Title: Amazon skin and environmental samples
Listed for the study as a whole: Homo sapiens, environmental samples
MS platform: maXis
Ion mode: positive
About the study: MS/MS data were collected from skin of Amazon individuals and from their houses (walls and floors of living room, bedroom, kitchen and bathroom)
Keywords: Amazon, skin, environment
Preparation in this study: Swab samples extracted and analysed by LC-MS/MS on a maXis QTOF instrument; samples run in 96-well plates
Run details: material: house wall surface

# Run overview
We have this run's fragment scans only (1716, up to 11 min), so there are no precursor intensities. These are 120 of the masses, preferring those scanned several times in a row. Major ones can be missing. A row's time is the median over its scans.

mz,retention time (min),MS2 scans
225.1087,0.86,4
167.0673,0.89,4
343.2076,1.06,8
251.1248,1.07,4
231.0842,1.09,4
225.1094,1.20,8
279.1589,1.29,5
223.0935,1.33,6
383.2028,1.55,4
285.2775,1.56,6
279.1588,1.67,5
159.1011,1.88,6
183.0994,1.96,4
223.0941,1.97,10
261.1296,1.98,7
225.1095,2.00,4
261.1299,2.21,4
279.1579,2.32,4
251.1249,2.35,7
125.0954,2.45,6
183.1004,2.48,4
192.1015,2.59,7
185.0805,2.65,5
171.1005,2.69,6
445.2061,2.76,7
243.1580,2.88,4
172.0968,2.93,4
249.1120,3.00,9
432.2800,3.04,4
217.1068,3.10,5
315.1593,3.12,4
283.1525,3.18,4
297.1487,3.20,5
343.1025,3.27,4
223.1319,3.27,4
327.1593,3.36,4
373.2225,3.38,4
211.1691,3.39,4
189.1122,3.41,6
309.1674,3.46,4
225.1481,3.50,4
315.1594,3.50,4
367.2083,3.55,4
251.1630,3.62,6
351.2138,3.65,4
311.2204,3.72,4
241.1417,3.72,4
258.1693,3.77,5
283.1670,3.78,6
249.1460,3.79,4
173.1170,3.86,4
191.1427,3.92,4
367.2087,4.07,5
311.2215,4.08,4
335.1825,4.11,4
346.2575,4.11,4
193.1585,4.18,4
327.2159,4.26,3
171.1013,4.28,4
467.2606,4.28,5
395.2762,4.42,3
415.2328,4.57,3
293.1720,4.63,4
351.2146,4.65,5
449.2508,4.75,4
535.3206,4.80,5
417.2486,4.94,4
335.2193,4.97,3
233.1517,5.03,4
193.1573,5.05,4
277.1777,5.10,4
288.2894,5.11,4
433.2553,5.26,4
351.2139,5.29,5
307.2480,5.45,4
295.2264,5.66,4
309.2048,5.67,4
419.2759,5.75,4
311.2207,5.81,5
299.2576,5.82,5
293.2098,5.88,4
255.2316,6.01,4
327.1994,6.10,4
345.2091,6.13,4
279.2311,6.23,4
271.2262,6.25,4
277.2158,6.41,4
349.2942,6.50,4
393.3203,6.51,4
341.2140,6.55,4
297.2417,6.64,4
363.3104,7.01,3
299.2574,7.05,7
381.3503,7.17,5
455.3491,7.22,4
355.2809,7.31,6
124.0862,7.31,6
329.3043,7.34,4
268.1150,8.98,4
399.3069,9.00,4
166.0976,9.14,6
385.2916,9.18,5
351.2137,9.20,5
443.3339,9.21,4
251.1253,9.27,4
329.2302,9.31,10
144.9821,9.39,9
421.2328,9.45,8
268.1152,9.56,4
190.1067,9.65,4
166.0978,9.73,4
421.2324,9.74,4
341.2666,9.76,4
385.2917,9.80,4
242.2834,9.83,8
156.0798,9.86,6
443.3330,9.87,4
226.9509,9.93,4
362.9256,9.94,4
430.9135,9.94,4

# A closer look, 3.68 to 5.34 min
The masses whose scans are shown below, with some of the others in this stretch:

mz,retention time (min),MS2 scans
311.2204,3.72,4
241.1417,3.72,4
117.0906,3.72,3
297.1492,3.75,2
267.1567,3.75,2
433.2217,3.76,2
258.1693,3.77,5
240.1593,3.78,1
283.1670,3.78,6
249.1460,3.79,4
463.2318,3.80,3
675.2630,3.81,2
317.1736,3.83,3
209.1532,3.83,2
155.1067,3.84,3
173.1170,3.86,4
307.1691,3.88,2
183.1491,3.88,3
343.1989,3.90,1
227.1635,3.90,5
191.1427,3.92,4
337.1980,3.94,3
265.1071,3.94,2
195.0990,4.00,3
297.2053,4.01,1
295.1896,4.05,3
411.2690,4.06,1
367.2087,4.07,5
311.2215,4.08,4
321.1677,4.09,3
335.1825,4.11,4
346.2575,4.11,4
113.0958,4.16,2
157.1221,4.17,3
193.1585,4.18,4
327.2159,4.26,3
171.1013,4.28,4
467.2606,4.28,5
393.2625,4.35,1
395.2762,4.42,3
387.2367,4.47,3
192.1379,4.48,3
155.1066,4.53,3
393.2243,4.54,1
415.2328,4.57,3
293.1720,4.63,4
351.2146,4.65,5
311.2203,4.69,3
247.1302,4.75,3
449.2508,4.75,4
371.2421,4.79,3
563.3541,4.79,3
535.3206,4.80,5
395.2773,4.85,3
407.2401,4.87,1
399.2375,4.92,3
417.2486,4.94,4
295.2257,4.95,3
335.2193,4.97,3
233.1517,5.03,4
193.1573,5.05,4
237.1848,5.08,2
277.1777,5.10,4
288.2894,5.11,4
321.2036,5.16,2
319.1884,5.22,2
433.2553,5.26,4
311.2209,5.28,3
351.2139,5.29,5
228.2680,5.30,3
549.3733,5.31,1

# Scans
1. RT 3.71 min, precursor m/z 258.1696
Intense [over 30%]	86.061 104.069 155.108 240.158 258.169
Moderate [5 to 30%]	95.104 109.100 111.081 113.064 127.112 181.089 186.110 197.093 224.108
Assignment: Tentative composition C13H24NO4+. Much of the strong signal is not assigned to this ion.

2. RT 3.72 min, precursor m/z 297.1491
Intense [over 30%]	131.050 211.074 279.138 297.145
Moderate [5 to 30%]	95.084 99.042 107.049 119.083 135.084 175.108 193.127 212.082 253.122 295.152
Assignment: Ion formula C19H21O3+; adduct and structure open.

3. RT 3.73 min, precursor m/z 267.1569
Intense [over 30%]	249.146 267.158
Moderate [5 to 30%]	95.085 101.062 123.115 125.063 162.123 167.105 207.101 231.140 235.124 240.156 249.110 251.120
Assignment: Tentative composition C13H24NaO4+.

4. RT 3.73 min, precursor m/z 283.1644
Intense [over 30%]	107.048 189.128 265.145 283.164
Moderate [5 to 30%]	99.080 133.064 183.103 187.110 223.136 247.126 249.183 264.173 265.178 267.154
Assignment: No formula scored well. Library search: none.

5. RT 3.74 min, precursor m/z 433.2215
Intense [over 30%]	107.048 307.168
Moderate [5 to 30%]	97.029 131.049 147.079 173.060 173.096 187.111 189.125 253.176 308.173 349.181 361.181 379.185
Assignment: Likely formula C24H32O7 ([M+H]+, ion C24H33O7+).
Peak formulas, by exact mass: 97.029 C5H5O2+; 131.049 C9H7O+; 173.060 C11H9O2+; 173.096 C12H13O+; 187.111 C13H15O+; 307.168 C21H23O2+; 349.181 C23H25O3+; 361.181 C24H25O3+

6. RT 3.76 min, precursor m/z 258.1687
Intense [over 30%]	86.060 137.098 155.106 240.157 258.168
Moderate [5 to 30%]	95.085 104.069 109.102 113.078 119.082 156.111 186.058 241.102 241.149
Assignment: Ion formula C13H24NO4+; adduct and structure open. A better scan would help confirm this.

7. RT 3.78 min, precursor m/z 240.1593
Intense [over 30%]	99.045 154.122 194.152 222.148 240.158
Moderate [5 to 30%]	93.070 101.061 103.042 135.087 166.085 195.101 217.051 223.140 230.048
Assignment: Likely formula C13H21NO3 ([M+H]+, ion C13H22NO3+).

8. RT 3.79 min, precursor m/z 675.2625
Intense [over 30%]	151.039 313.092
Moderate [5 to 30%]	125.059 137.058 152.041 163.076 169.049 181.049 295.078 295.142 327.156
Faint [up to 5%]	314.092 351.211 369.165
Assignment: Likely formula C34H42O14 ([M+H]+, ion C34H43O14+). Class: Lignan glycosides.
Peak formulas, by exact mass: 125.059 C7H9O2+; 151.039 C8H7O3+; 163.076 C10H11O2+; 169.049 C8H9O4+; 181.049 C9H9O4+; 313.092 C14H17O8+; 351.211 C27H27+; 369.165 C29H21+
Candidates for C34H42O14 [M+H]+, with the chance of each: 44% COc1cc(CC(CO)C(CO)Cc2ccc(OC3OC(COC(=O)c4ccc(O)c(OC)c4)C(O)C(O)C3O)c(OC)c2)ccc1O; 56% not listed

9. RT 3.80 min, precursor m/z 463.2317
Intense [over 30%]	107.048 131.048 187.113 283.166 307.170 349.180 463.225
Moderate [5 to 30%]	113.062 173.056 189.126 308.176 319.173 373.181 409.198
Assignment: Tentative composition C25H35O8+.

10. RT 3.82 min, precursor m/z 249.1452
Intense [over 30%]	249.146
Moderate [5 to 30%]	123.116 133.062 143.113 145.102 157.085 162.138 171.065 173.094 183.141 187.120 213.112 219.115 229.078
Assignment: Tentative composition C13H22NaO3+. A better scan would help confirm this.

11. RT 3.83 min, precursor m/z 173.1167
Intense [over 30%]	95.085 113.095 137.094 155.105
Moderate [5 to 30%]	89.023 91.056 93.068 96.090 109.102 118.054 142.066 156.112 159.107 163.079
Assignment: Ion formula C9H17O3+; adduct and structure open. A better scan would help confirm this.

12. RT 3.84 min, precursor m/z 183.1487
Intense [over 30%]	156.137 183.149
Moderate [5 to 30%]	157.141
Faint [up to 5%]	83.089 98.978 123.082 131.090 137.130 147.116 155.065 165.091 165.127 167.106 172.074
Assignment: Likely formula C10H18N2O ([M+H]+, ion C10H19N2O+). A better scan would help confirm this.
Peak formulas, by exact mass: 156.137 C9H18NO+ (loss of HCN); 183.149 C10H19N2O+ precursor

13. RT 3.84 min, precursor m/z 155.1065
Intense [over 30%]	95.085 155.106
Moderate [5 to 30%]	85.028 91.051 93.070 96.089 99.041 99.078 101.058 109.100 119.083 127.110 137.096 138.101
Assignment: Ion formula C9H15O2+; adduct and structure open. A better scan would help confirm this.

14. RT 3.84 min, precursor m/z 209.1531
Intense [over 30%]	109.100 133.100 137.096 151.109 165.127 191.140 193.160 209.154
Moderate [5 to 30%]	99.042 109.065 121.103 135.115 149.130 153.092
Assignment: Ion formula C13H21O2+; adduct and structure open. A better scan would help confirm this.

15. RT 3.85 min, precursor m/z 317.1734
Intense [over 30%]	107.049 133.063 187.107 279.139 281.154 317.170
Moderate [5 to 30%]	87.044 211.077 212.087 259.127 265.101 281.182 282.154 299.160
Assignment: Tentative composition C17H26NaO4+.

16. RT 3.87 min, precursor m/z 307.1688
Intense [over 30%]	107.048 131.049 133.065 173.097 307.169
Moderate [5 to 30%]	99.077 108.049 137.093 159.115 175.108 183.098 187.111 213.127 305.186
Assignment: Tentative composition C21H23O2+. Possibly formed in the source.

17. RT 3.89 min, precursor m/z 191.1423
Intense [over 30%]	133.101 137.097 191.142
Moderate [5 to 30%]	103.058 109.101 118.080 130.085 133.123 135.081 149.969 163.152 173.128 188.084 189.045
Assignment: Tentative composition C13H19O+.

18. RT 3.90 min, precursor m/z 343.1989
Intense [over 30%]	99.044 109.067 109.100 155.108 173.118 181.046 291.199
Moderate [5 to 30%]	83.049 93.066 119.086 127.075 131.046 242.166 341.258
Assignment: Tentative composition C15H27N4O5+. The call may need more than this one scan.

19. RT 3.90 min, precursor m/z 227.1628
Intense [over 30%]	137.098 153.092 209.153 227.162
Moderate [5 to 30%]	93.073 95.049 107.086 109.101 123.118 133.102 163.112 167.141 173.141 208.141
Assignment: Losses from the precursor: C2H4O2 to 167.141. Fragments with one fitting formula: 153.092 C9H13O2+, 109.101 C8H13+. No formula scored well. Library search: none.

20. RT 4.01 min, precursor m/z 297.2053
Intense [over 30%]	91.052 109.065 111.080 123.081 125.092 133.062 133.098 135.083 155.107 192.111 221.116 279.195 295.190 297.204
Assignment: Tentative composition C17H29O4+. Much of the strong signal is not assigned to this ion.

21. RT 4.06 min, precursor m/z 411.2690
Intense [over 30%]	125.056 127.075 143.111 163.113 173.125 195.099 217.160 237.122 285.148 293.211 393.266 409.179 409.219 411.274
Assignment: No formula scored well. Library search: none.

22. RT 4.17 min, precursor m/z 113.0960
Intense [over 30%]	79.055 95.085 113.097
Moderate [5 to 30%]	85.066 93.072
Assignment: Likely formula C7H12O ([M+H]+, ion C7H13O+).
Peak formulas, by exact mass: 79.055 C6H7+; 85.066 C5H9O+ (loss of C2H4); 95.085 C7H11+ (loss of H2O); 113.097 C7H13O+ precursor
Candidates for C7H12O [M+H]+, with the chance of each: 5% 3-methyl-5-methylideneoxane, C=C1COCC(C)C1; 5% 2-methylcyclohexanone, CC1CCCCC1=O; 3% 3-ethenyl-2-methyloxolane, C=CC1CCOC1C; 87% not listed

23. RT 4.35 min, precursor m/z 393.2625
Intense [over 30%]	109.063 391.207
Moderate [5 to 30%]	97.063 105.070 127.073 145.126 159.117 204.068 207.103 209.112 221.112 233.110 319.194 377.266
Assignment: Fragments with one fitting formula: 159.117 C12H15+, 105.070 C8H9+. No formula scored well. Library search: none.

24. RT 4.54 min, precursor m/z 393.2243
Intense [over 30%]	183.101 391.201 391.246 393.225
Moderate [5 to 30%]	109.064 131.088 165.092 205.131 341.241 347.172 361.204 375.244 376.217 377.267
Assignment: Fragments with one fitting formula: 165.092 C10H13O2+. No formula scored well. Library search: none.

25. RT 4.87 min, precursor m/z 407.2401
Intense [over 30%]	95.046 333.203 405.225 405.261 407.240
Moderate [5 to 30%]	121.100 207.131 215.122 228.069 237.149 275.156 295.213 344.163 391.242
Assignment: No formula scored well. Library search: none.

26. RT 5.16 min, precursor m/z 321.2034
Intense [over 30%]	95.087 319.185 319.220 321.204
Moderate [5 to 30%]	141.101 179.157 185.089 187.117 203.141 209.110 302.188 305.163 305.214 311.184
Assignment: No formula scored well. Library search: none.

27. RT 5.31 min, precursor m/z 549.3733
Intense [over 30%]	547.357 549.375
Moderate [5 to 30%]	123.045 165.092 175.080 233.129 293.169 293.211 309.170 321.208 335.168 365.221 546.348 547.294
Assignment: Fragments with one fitting formula: 123.045 C7H7O2+. No formula scored well. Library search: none.

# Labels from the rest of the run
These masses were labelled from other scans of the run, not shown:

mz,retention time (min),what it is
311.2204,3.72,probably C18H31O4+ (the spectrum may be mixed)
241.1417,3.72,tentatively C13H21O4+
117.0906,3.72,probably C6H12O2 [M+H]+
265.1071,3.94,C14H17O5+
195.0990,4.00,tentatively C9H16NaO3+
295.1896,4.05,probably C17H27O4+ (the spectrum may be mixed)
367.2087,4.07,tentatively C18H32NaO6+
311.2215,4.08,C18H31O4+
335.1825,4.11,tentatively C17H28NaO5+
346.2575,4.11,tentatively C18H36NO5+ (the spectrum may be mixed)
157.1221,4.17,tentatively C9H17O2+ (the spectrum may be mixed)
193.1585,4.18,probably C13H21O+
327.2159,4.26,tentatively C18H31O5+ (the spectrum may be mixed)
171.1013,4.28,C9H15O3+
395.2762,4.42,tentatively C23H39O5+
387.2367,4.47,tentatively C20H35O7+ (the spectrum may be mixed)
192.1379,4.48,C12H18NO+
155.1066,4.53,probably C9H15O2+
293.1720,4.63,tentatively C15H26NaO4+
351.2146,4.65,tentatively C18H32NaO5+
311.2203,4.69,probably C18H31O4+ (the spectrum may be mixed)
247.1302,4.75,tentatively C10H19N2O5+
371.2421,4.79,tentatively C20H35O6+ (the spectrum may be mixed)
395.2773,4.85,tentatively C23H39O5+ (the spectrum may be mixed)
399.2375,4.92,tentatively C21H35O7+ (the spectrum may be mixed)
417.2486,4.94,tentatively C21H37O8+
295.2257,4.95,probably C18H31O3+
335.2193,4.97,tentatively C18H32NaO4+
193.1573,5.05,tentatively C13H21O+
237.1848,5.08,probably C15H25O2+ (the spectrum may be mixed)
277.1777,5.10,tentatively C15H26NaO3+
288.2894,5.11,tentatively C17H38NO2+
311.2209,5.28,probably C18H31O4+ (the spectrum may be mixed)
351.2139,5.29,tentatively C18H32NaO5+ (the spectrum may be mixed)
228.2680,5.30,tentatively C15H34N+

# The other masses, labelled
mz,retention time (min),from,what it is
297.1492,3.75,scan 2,probably C19H21O3+
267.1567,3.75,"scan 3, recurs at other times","tentatively C13H24NaO4+ (perhaps background, or a peak's tail)"
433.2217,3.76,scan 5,probably C24H32O7 [M+H]+
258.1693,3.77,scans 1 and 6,tentatively C13H24NO4+ (the spectrum may be mixed)
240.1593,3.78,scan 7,probably C13H21NO3 [M+H]+
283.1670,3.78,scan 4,unknown
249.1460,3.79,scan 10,tentatively C13H22NaO3+
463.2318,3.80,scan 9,tentatively C25H35O8+
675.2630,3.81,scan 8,probably C34H42O14 [M+H]+
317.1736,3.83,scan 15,tentatively C17H26NaO4+
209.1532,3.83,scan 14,probably C13H21O2+
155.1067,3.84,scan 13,probably C9H15O2+
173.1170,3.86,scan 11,probably C9H17O3+
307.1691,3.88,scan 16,tentatively C21H23O2+
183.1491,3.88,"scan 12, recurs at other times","probably C10H18N2O [M+H]+ (perhaps background, or a peak's tail)"
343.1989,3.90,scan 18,tentatively C15H27N4O5+
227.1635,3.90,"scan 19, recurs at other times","unknown (perhaps background, or a peak's tail)"
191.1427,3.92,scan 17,tentatively C13H19O+
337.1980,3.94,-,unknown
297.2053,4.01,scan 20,tentatively C17H29O4+ (the spectrum may be mixed)
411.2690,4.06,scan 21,unknown
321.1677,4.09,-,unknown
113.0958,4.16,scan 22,probably C7H12O [M+H]+
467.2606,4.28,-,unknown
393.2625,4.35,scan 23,unknown
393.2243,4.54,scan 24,unknown
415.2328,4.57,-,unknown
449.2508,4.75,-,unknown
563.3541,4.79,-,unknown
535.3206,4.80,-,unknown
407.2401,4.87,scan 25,unknown
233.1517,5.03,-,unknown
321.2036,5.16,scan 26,unknown
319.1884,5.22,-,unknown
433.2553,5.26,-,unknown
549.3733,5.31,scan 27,unknown